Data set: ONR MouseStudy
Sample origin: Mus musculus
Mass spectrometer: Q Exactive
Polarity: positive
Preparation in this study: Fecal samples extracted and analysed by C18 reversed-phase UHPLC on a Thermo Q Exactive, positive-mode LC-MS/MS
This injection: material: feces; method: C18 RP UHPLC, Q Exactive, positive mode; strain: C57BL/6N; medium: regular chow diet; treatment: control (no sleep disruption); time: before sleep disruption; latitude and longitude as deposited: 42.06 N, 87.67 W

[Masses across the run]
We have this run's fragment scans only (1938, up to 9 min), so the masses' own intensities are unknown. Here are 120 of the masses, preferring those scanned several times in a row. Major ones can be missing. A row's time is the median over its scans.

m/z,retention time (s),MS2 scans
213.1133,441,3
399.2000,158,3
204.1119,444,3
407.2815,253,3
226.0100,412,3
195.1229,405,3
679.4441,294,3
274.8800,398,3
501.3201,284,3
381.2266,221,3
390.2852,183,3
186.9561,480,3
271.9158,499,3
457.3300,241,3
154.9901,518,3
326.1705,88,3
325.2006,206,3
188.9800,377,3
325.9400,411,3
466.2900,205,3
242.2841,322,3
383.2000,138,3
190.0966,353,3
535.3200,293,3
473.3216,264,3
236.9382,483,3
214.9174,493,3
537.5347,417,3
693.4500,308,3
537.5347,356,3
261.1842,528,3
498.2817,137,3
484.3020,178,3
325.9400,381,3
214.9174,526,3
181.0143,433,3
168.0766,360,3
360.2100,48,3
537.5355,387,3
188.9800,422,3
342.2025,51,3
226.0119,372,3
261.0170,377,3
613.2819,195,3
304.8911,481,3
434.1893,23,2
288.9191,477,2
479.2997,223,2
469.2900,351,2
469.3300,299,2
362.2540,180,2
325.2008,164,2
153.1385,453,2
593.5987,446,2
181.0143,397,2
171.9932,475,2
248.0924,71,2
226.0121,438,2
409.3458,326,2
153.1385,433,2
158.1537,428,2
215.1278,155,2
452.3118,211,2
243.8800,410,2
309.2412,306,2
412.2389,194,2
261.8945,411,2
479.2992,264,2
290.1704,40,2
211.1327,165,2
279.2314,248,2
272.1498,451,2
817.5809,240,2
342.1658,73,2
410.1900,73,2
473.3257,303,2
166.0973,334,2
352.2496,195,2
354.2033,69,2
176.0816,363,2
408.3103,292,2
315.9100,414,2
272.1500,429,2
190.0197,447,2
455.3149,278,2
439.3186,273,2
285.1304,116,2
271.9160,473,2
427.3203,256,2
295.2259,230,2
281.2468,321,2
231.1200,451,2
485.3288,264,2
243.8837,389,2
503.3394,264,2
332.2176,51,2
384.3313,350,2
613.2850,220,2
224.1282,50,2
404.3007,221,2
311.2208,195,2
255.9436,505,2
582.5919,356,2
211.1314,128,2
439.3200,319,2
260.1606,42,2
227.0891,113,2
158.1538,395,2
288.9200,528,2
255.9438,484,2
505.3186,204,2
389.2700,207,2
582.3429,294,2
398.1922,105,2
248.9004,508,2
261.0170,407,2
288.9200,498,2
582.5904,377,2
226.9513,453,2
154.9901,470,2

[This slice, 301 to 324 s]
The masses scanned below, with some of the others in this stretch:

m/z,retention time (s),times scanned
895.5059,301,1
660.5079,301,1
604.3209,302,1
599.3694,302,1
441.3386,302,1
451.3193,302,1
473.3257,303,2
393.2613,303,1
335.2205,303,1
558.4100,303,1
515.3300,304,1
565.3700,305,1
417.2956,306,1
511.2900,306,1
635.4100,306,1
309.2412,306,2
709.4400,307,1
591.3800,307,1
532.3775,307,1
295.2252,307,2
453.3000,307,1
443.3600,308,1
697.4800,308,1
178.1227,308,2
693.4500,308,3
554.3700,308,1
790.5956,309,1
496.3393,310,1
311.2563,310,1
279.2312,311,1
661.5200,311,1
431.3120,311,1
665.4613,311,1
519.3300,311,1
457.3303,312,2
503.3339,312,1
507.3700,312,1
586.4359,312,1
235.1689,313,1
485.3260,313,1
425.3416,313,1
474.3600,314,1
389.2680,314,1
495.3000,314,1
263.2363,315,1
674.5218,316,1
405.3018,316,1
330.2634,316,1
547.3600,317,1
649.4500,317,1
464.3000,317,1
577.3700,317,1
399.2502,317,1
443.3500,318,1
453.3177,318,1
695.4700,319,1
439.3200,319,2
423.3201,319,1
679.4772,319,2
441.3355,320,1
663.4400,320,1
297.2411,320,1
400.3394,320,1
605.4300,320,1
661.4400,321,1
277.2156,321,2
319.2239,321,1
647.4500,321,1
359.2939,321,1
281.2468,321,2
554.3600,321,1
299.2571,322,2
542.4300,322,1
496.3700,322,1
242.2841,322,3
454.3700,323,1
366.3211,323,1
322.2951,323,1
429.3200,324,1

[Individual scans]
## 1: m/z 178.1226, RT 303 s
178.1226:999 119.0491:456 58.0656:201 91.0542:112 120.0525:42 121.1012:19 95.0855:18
The ion is C11H16NO+. Estimated probability 1.00. Class: Benzene and substituted derivatives.
Ranked candidates for C11H16NO [M]+: (3-formylphenyl)methyl-trimethylazanium, C[N+](C)(C)Cc1cccc(C=O)c1, p=0.34 | (2-formylphenyl)methyl-trimethylazanium, C[N+](C)(C)Cc1ccccc1C=O, p=0.27 | trimethyl(phenacyl)azanium, C[N+](C)(C)CC(=O)c1ccccc1, p=0.16 | (4-formylphenyl)methyl-trimethylazanium, C[N+](C)(C)Cc1ccc(C=O)cc1, p=0.04 | something else, p=0.19
Peak formulas, by exact mass: m/z 178.1226 precursor | m/z 119.0491 C8H7O+ | m/z 95.0855 C7H11+ | m/z 91.0542 C7H7+ | m/z 58.0656 C3H8N+

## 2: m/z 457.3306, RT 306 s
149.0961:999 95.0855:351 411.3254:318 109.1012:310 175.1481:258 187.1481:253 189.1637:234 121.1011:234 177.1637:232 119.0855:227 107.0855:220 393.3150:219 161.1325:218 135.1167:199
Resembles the [M+H]+ spectrum of Betulonic acid (C=C(C)C1CCC2(C(=O)O)CCC3(C)C(CCC4C5(C)CCC(=O)C(C)(C)C5CCC43C)C12, m/z 455.3520); the precursor differs by +O -CH2. Likely C29H44O4, observed as [M+H]+. Treat the relationship as a lead only.
Peak formulas, by exact mass: m/z 411.3254 C28H43O2+ | m/z 393.3150 C28H41O+ | m/z 189.1637 C14H21+ | m/z 187.1481 C14H19+ | m/z 177.1637 C13H21+ | m/z 175.1481 C13H19+ | m/z 161.1325 C12H17+ | m/z 149.0961 C10H13O+ | m/z 135.1167 C10H15+ | m/z 119.0855 C9H11+ | m/z 109.1012 C8H13+ | m/z 107.0855 C8H11+ | m/z 95.0855 C7H11+

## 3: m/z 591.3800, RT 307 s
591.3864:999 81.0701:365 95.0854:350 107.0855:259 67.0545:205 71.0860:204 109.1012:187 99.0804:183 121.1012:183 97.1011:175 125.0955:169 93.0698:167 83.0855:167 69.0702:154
Tentative formulas, best first: C34H56O6P+, score 0.65; C41H51O3+, score 0.18; C36H51N2O5+, score 0.14. If right, neutral C34H55O6P, [M+H]+. If C34H56O6P+: peaks explained: 125.0955 C8H13O+, 109.1012 C8H13+, 107.0855 C8H11+, 99.0804 C6H11O+, 97.1011 C7H13+, 95.0854 C7H11+, 93.0698 C7H9+, 83.0855 C6H11+, 81.0701 C6H9+, 71.0860 C5H11+, 69.0702 C5H9+, 67.0545 C5H7+.

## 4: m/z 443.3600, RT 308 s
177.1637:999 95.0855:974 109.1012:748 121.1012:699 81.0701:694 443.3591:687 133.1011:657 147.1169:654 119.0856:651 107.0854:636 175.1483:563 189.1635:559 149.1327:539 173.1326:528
Tentative formulas, best first: C23H47N4O4+, score 0.58; C28H47N2O2+, score 0.21. If right, neutral C23H46N4O4, [M+H]+. If C23H47N4O4+: assigned ions: 189.1635 C14H21+, 177.1637 C13H21+, 175.1483 C13H19+, 173.1326 C13H17+, 149.1327 C11H17+, 147.1169 C11H15+, 119.0856 C9H11+, 109.1012 C8H13+, 107.0854 C8H11+, 95.0855 C7H11+, 81.0701 C6H9+.

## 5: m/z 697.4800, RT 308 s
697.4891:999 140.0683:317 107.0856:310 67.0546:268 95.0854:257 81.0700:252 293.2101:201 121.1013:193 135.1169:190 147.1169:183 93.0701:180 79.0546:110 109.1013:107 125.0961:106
Low-mass fragments fit 147.1169 C11H15+, 135.1169 C10H15+, 109.1013 C8H13+, 107.0856 C8H11+, 95.0854 C7H11+, 93.0701 C7H9+, 81.0700 C6H9+, 79.0546 C6H7+, 67.0546 C5H7+.

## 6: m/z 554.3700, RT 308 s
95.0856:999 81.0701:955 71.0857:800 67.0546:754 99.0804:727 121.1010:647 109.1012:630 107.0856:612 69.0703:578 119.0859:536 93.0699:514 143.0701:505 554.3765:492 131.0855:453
Low-mass fragments fit 131.0855 C10H11+, 119.0859 C9H11+, 109.1012 C8H13+, 107.0856 C8H11+, 95.0856 C7H11+, 93.0699 C7H9+, 81.0701 C6H9+, 71.0857 C5H11+, 69.0703 C5H9+, 67.0546 C5H7+. Tentative formulas, best first: C30H52NO8+, score 0.31.

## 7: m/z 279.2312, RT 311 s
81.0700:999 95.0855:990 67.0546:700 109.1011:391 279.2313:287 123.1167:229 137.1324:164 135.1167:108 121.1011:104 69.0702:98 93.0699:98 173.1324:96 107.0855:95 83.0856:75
The ion is C18H31O2+. Estimated probability 1.00. Class: Fatty Acyls.
Peak formulas, by exact mass: m/z 279.2313 precursor | m/z 137.1324 C10H17+ | m/z 135.1167 C10H15+ | m/z 123.1167 C9H15+ | m/z 109.1011 C8H13+ | m/z 107.0855 C8H11+ | m/z 95.0855 C7H11+ | m/z 93.0699 C7H9+ | m/z 83.0856 C6H11+ | m/z 81.0700 C6H9+ | m/z 69.0702 C5H9+ | m/z 67.0546 C5H7+

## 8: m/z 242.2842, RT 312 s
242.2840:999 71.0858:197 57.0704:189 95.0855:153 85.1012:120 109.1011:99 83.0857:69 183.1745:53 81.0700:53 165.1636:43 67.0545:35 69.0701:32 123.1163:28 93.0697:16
The ion is C16H36N+. Estimated probability 1.00. Class: Organonitrogen compounds.
Peak formulas, by exact mass: m/z 242.2840 precursor | m/z 85.1012 C6H13+ | m/z 83.0857 C6H11+ | m/z 71.0858 C5H11+ | m/z 69.0701 C5H9+ | m/z 57.0704 C4H9+

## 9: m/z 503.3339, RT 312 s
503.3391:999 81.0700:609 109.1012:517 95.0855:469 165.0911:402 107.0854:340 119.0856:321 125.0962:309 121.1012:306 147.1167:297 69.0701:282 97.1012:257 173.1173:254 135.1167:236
The ion is C30H47O6+. Estimated probability 0.98.
Peak formulas, by exact mass: m/z 503.3391 precursor | m/z 173.1173 C9H17O3+ | m/z 165.0911 C10H13O2+ | m/z 147.1167 C11H15+ | m/z 135.1167 C10H15+ | m/z 125.0962 C8H13O+ | m/z 119.0856 C9H11+ | m/z 109.1012 C8H13+ | m/z 107.0854 C8H11+ | m/z 97.1012 C7H13+ | m/z 95.0855 C7H11+ | m/z 81.0700 C6H9+ | m/z 69.0701 C5H9+

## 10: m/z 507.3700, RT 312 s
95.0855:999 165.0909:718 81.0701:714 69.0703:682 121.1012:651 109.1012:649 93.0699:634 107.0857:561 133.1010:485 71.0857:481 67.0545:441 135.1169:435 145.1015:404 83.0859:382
The ion is C30H51O6+. Estimated probability 1.00.
Peak formulas, by exact mass: m/z 165.0909 C10H13O2+ | m/z 145.1015 C11H13+ | m/z 135.1169 C10H15+ | m/z 109.1012 C8H13+ | m/z 107.0857 C8H11+ | m/z 95.0855 C7H11+ | m/z 93.0699 C7H9+ | m/z 83.0859 C6H11+ | m/z 81.0701 C6H9+ | m/z 71.0857 C5H11+ | m/z 69.0703 C5H9+ | m/z 67.0545 C5H7+

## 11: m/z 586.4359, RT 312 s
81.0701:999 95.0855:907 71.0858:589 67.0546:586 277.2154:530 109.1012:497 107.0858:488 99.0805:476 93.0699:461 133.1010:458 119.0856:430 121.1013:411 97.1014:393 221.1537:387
Low-mass fragments fit 119.0856 C9H11+, 109.1012 C8H13+, 107.0858 C8H11+, 97.1014 C7H13+, 95.0855 C7H11+, 93.0699 C7H9+, 81.0701 C6H9+, 71.0858 C5H11+, 67.0546 C5H7+.

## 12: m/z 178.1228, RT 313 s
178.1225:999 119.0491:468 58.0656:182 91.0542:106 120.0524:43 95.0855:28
The ion is C11H16NO+. Estimated probability 1.00.
Ranked candidates for C11H16NO [M]+: (3-formylphenyl)methyl-trimethylazanium, C[N+](C)(C)Cc1cccc(C=O)c1, p=0.34 | (2-formylphenyl)methyl-trimethylazanium, C[N+](C)(C)Cc1ccccc1C=O, p=0.27 | trimethyl(phenacyl)azanium, C[N+](C)(C)CC(=O)c1ccccc1, p=0.16 | (4-formylphenyl)methyl-trimethylazanium, C[N+](C)(C)Cc1ccc(C=O)cc1, p=0.04 | something else, p=0.19
Peak formulas, by exact mass: m/z 178.1225 precursor | m/z 119.0491 C8H7O+ | m/z 95.0855 C7H11+ | m/z 91.0542 C7H7+ | m/z 58.0656 C3H8N+

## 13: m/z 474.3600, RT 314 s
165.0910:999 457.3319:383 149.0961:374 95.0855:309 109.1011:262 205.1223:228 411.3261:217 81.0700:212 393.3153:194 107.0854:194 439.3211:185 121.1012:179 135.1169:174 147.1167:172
Elutes with scan 2, and the two masses fit one molecule, C29H44O4, as [M+H]+ there and [M+NH4]+ here. So this ion is probably C29H48NO4+.
Ranked candidates for C29H44O4 [M+NH4]+: CC1C(O)CCC2(C)C1CCC1(C)C2C(=O)C=C2C3CC(C)(C(=O)O)CCC3(C)CCC21C, p=0.10 | something else, p=0.90
Peak formulas, by exact mass: m/z 457.3319 C29H45O4+ | m/z 439.3211 C29H43O3+ | m/z 411.3261 C28H43O2+ | m/z 393.3153 C28H41O+ | m/z 205.1223 C13H17O2+ | m/z 165.0910 C10H13O2+ | m/z 149.0961 C10H13O+ | m/z 147.1167 C11H15+ | m/z 135.1169 C10H15+ | m/z 109.1011 C8H13+ | m/z 107.0854 C8H11+ | m/z 95.0855 C7H11+ | m/z 81.0700 C6H9+

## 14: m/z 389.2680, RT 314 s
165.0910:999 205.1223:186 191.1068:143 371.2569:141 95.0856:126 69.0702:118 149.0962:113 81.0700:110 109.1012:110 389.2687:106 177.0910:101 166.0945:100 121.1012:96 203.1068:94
The ion is C24H37O4+. Estimated probability 1.00. Class: Prenol lipids.
Peak formulas, by exact mass: m/z 389.2687 precursor | m/z 371.2569 C24H35O3+ | m/z 205.1223 C13H17O2+ | m/z 203.1068 C13H15O2+ | m/z 191.1068 C12H15O2+ | m/z 177.0910 C11H13O2+ | m/z 165.0910 C10H13O2+ | m/z 149.0962 C10H13O+ | m/z 109.1012 C8H13+ | m/z 95.0856 C7H11+ | m/z 81.0700 C6H9+ | m/z 69.0702 C5H9+

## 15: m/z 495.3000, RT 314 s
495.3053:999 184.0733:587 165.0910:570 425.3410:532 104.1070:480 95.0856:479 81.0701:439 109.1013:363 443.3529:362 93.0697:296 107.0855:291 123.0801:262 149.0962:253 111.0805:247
Low-mass fragments fit 109.1013 C8H13+, 107.0855 C8H11+, 104.1070 C5H14NO+, 95.0856 C7H11+, 93.0697 C7H9+, 81.0701 C6H9+.

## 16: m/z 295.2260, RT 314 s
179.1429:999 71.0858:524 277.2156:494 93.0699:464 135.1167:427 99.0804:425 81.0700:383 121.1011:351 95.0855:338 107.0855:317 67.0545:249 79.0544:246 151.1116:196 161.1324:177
The ion is C18H31O3+. Estimated probability 1.00. Class: Fatty Acyls.
Peak formulas, by exact mass: m/z 277.2156 C18H29O2+ | m/z 179.1429 C12H19O+ | m/z 161.1324 C12H17+ | m/z 151.1116 C10H15O+ | m/z 135.1167 C10H15+ | m/z 107.0855 C8H11+ | m/z 99.0804 C6H11O+ | m/z 95.0855 C7H11+ | m/z 93.0699 C7H9+ | m/z 81.0700 C6H9+ | m/z 79.0544 C6H7+ | m/z 71.0858 C5H11+ | m/z 67.0545 C5H7+

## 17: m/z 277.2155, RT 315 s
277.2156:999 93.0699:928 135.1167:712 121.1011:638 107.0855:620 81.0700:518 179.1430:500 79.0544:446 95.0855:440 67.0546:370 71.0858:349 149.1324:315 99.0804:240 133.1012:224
The ion is C18H29O2+. Estimated probability 1.00.
Peak formulas, by exact mass: m/z 277.2156 precursor | m/z 179.1430 C12H19O+ | m/z 149.1324 C11H17+ | m/z 135.1167 C10H15+ | m/z 107.0855 C8H11+ | m/z 99.0804 C6H11O+ | m/z 95.0855 C7H11+ | m/z 93.0699 C7H9+ | m/z 81.0700 C6H9+ | m/z 79.0544 C6H7+ | m/z 71.0858 C5H11+ | m/z 67.0546 C5H7+

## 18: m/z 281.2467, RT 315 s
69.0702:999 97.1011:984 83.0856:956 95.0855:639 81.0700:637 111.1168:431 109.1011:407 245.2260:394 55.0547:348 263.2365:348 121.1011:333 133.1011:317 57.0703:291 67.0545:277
The ion is C18H33O2+. Estimated probability 1.00. Class: Fatty Acyls.
Peak formulas, by exact mass: m/z 263.2365 C18H31O+ | m/z 245.2260 C18H29+ | m/z 111.1168 C8H15+ | m/z 109.1011 C8H13+ | m/z 97.1011 C7H13+ | m/z 95.0855 C7H11+ | m/z 83.0856 C6H11+ | m/z 81.0700 C6H9+ | m/z 69.0702 C5H9+ | m/z 67.0545 C5H7+ | m/z 57.0703 C4H9+ | m/z 55.0547 C4H7+

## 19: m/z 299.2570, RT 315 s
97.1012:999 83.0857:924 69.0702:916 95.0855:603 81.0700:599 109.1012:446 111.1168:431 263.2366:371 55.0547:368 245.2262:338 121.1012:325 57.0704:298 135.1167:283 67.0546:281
The ion is C18H35O3+. Estimated probability 1.00.
Peak formulas, by exact mass: m/z 263.2366 C18H31O+ | m/z 245.2262 C18H29+ | m/z 135.1167 C10H15+ | m/z 111.1168 C8H15+ | m/z 109.1012 C8H13+ | m/z 97.1012 C7H13+ | m/z 95.0855 C7H11+ | m/z 83.0857 C6H11+ | m/z 81.0700 C6H9+ | m/z 69.0702 C5H9+ | m/z 67.0546 C5H7+ | m/z 57.0704 C4H9+ | m/z 55.0547 C4H7+

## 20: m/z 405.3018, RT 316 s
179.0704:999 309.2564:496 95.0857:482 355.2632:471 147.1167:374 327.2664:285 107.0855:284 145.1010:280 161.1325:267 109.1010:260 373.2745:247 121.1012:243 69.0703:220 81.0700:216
Tentatively methyl (3alpha)-3-hydroxy-12-oxocholan-24-oate, COC(=O)CCC(C)C1CCC2C3CCC4CC(O)CCC4(C)C3CC(=O)C12C or a related isomer (C25H40O4, [M+H]+). Estimated probability 0.64. Class: Steroids and steroid derivatives.
Peak formulas, by exact mass: m/z 373.2745 C24H37O3+ | m/z 355.2632 C24H35O2+ | m/z 327.2664 C23H35O+ | m/z 309.2564 C23H33+ | m/z 179.0704 C10H11O3+ | m/z 161.1325 C12H17+ | m/z 147.1167 C11H15+ | m/z 145.1010 C11H13+ | m/z 109.1010 C8H13+ | m/z 107.0855 C8H11+ | m/z 95.0857 C7H11+ | m/z 81.0700 C6H9+ | m/z 69.0703 C5H9+

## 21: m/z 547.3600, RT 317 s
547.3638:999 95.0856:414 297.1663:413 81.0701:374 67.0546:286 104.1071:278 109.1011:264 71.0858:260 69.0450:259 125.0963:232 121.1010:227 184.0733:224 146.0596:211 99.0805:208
Low-mass fragments fit 109.1011 C8H13+, 104.1071 C5H14NO+, 95.0856 C7H11+, 81.0701 C6H9+, 71.0858 C5H11+, 69.0450 C3H5N2+, 67.0546 C5H7+. Tentative formulas, best first: C27H51N2O9+, score 0.09.

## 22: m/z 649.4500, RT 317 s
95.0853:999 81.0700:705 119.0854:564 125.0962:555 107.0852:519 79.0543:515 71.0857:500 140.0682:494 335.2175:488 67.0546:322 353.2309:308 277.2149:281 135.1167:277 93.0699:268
Low-mass fragments fit 135.1167 C10H15+, 119.0854 C9H11+, 107.0852 C8H11+, 95.0853 C7H11+, 93.0699 C7H9+, 81.0700 C6H9+, 79.0543 C6H7+, 71.0857 C5H11+, 67.0546 C5H7+.

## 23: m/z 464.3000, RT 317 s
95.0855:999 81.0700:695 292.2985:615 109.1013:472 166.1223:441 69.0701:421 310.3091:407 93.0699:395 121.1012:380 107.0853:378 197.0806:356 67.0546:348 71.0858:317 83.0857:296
Best ion formula, uncertain: C26H42NO6+. Estimated probability 0.89.
Peak formulas, by exact mass: m/z 292.2985 C20H38N+ | m/z 197.0806 C10H13O4+ | m/z 166.1223 C10H16NO+ | m/z 109.1013 C8H13+ | m/z 107.0853 C8H11+ | m/z 95.0855 C7H11+ | m/z 93.0699 C7H9+ | m/z 83.0857 C6H11+ | m/z 81.0700 C6H9+ | m/z 71.0858 C5H11+ | m/z 69.0701 C5H9+ | m/z 67.0546 C5H7+

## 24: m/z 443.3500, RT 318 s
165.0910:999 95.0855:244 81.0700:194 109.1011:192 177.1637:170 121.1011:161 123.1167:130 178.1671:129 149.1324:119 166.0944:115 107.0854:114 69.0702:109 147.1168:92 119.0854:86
Ion C29H47O3+, likely [M+H]+ of C29H46O3; structure open. Estimated probability 0.87.
Peak formulas, by exact mass: m/z 177.1637 C13H21+ | m/z 165.0910 C10H13O2+ | m/z 149.1324 C11H17+ | m/z 147.1168 C11H15+ | m/z 123.1167 C9H15+ | m/z 119.0854 C9H11+ | m/z 109.1011 C8H13+ | m/z 107.0854 C8H11+ | m/z 95.0855 C7H11+ | m/z 81.0700 C6H9+ | m/z 69.0702 C5H9+

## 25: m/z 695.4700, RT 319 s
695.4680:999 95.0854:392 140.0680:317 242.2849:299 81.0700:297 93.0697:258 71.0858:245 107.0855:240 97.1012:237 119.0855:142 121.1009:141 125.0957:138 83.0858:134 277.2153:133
Low-mass fragments fit 119.0855 C9H11+, 107.0855 C8H11+, 97.1012 C7H13+, 95.0854 C7H11+, 93.0697 C7H9+, 83.0858 C6H11+, 81.0700 C6H9+, 71.0858 C5H11+.

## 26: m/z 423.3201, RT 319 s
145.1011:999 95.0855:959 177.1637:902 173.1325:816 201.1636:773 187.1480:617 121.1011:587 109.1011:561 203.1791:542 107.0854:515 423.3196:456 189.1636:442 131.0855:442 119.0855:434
Tentative formulas, best first: C24H43N2O4+, score 0.88. If right, neutral C24H42N2O4, [M+H]+. If C24H43N2O4+: peaks explained: 203.1791 C15H23+, 201.1636 C15H21+, 189.1636 C14H21+, 187.1480 C14H19+, 177.1637 C13H21+, 173.1325 C13H17+, 145.1011 C11H13+, 131.0855 C10H11+, 119.0855 C9H11+, 109.1011 C8H13+, 107.0854 C8H11+, 95.0855 C7H11+.

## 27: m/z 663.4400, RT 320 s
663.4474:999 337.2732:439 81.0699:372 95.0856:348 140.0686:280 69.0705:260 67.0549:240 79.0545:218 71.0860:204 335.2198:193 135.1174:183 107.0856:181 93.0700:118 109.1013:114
Low-mass fragments fit 135.1174 C10H15+, 109.1013 C8H13+, 107.0856 C8H11+, 95.0856 C7H11+, 93.0700 C7H9+, 81.0699 C6H9+, 79.0545 C6H7+, 71.0860 C5H11+, 69.0705 C5H9+, 67.0549 C5H7+.

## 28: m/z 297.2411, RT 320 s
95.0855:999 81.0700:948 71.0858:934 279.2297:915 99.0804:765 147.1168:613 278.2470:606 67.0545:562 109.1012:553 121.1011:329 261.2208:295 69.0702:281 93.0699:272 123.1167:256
The ion is C18H33O3+. Estimated probability 1.00.
Peak formulas, by exact mass: m/z 261.2208 C18H29O+ | m/z 147.1168 C11H15+ | m/z 123.1167 C9H15+ | m/z 109.1012 C8H13+ | m/z 99.0804 C6H11O+ | m/z 95.0855 C7H11+ | m/z 93.0699 C7H9+ | m/z 81.0700 C6H9+ | m/z 71.0858 C5H11+ | m/z 69.0702 C5H9+ | m/z 67.0545 C5H7+

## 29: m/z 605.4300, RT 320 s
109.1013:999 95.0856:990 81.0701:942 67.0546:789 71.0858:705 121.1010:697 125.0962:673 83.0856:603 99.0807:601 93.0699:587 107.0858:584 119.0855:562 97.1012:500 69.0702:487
Low-mass fragments fit 119.0855 C9H11+, 109.1013 C8H13+, 107.0858 C8H11+, 99.0807 C6H11O+, 97.1012 C7H13+, 95.0856 C7H11+, 93.0699 C7H9+, 83.0856 C6H11+, 81.0701 C6H9+, 71.0858 C5H11+, 69.0702 C5H9+, 67.0546 C5H7+. Tentative formulas, best first: C38H57N2O4+, score 0.11.

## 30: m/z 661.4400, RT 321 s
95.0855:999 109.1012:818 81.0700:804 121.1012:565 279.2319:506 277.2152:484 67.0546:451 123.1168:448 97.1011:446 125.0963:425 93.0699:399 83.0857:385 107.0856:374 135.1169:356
Low-mass fragments fit 135.1169 C10H15+, 125.0963 C8H13O+, 123.1168 C9H15+, 109.1012 C8H13+, 107.0856 C8H11+, 97.1011 C7H13+, 95.0855 C7H11+, 93.0699 C7H9+, 83.0857 C6H11+, 81.0700 C6H9+, 67.0546 C5H7+.

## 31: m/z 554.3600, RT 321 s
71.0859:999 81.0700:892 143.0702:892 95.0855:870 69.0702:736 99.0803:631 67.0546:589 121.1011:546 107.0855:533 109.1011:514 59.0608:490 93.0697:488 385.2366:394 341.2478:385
Low-mass fragments fit 109.1011 C8H13+, 107.0855 C8H11+, 95.0855 C7H11+, 93.0697 C7H9+, 81.0700 C6H9+, 71.0859 C5H11+, 69.0702 C5H9+, 67.0546 C5H7+, 59.0608 C2H7N2+.

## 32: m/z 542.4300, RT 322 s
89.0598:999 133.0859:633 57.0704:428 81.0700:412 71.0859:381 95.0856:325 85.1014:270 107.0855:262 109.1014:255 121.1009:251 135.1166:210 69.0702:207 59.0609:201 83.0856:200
Tentatively CCCCCCCCCCCOCCOCCOCCOCCOCCOCCOCCOCCO or a related isomer (C27H56O9, [M+NH4]+). Estimated probability 0.51. Class: Organooxygen compounds.
Ranked candidates for C27H56O9 [M+NH4]+: CCCCCCCCCCCOCCOCCOCCOCCOCCOCCOCCOCCO, p=0.42 | something else, p=0.58
Peak formulas, by exact mass: m/z 135.1166 C10H15+ | m/z 109.1014 C8H13+ | m/z 107.0855 C8H11+ | m/z 95.0856 C7H11+ | m/z 89.0598 C4H9O2+ | m/z 85.1014 C6H13+ | m/z 83.0856 C6H11+ | m/z 81.0700 C6H9+ | m/z 71.0859 C5H11+ | m/z 69.0702 C5H9+ | m/z 57.0704 C4H9+

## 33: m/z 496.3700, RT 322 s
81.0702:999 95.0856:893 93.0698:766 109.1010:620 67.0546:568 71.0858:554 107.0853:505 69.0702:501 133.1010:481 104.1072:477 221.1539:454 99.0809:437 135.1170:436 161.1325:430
Low-mass fragments fit 161.1325 C12H17+, 135.1170 C10H15+, 109.1010 C8H13+, 107.0853 C8H11+, 104.1072 C5H14NO+, 99.0809 C6H11O+, 95.0856 C7H11+, 93.0698 C7H9+, 81.0702 C6H9+, 71.0858 C5H11+, 69.0702 C5H9+, 67.0546 C5H7+.

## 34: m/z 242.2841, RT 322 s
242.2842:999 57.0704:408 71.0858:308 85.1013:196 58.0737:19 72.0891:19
The ion is C16H36N+. Estimated probability 1.00. Class: Organonitrogen compounds.
Peak formulas, by exact mass: m/z 242.2842 precursor | m/z 85.1013 C6H13+ | m/z 71.0858 C5H11+ | m/z 57.0704 C4H9+

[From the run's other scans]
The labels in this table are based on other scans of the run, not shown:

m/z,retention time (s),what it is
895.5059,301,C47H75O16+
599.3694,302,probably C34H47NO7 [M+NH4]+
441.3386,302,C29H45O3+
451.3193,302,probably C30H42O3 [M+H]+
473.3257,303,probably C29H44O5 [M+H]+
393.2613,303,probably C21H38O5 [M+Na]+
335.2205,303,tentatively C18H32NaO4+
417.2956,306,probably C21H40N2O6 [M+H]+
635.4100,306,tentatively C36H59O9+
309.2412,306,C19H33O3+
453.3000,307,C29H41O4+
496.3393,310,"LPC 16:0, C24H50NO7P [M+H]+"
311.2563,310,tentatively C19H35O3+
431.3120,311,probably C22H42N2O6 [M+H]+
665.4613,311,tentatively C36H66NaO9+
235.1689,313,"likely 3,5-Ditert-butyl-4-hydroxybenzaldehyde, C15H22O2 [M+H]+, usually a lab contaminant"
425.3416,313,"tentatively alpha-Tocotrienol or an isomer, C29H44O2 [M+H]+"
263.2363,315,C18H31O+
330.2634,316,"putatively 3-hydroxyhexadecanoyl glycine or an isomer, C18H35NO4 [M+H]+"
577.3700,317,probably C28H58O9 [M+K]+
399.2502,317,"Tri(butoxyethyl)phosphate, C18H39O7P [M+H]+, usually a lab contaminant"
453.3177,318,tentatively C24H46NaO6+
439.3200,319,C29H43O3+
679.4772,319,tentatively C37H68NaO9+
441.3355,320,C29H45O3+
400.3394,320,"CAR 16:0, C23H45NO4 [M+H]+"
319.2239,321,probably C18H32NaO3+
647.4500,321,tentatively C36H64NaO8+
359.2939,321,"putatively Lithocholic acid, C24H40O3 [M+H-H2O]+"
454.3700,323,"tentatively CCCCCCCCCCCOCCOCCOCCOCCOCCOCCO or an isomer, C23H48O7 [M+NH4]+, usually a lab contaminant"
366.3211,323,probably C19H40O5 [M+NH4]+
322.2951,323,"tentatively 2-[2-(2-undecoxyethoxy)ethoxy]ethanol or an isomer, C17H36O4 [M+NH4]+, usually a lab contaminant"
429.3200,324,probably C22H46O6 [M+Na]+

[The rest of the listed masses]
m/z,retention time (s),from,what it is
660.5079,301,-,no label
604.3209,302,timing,probably [M+Na]+ of the molecule that gives 599.3694 (C34H47NO7)
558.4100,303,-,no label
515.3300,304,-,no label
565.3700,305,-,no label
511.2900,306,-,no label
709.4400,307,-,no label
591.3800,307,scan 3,no label
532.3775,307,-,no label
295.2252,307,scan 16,C18H31O3+
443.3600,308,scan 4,no label
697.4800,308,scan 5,no label
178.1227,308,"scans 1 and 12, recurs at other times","C11H16NO+ (perhaps background, or a peak's tail)"
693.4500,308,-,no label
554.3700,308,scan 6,no label
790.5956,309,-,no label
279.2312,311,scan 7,C18H31O2+
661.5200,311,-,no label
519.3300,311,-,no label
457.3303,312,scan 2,probably C29H44O4 [M+H]+
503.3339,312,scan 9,C30H47O6+
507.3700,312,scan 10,C30H51O6+
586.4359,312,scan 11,no label
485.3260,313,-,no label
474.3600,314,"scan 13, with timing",probably [M+NH4]+ of the molecule that gives 457.3303 (C29H44O4)
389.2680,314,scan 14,C24H37O4+
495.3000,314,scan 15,no label
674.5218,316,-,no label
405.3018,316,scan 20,"tentatively methyl (3alpha)-3-hydroxy-12-oxocholan-24-oate or an isomer, C25H40O4 [M+H]+"
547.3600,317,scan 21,no label
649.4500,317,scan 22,no label
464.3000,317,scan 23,tentatively C26H42NO6+
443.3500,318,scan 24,probably C29H46O3 [M+H]+
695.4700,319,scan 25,no label
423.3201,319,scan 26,no label
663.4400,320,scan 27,no label
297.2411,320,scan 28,C18H33O3+
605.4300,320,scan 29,no label
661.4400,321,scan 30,no label
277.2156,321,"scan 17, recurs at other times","C18H29O2+ (perhaps background, or a peak's tail)"
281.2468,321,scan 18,C18H33O2+
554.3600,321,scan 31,no label
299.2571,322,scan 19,C18H35O3+
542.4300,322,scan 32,"tentatively CCCCCCCCCCCOCCOCCOCCOCCOCCOCCOCCOCCO or an isomer, C27H56O9 [M+NH4]+, usually a lab contaminant"
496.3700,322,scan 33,no label
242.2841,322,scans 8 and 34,C16H36N+

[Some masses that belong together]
- At 302 s, 2 masses probably come from one molecule, C34H47NO7: 599.3694 [M+NH4]+ and 604.3209 [M+Na]+.
- At 312 s, 2 masses probably come from one molecule, C29H44O4: 457.3303 [M+H]+ and 474.3600 [M+NH4]+.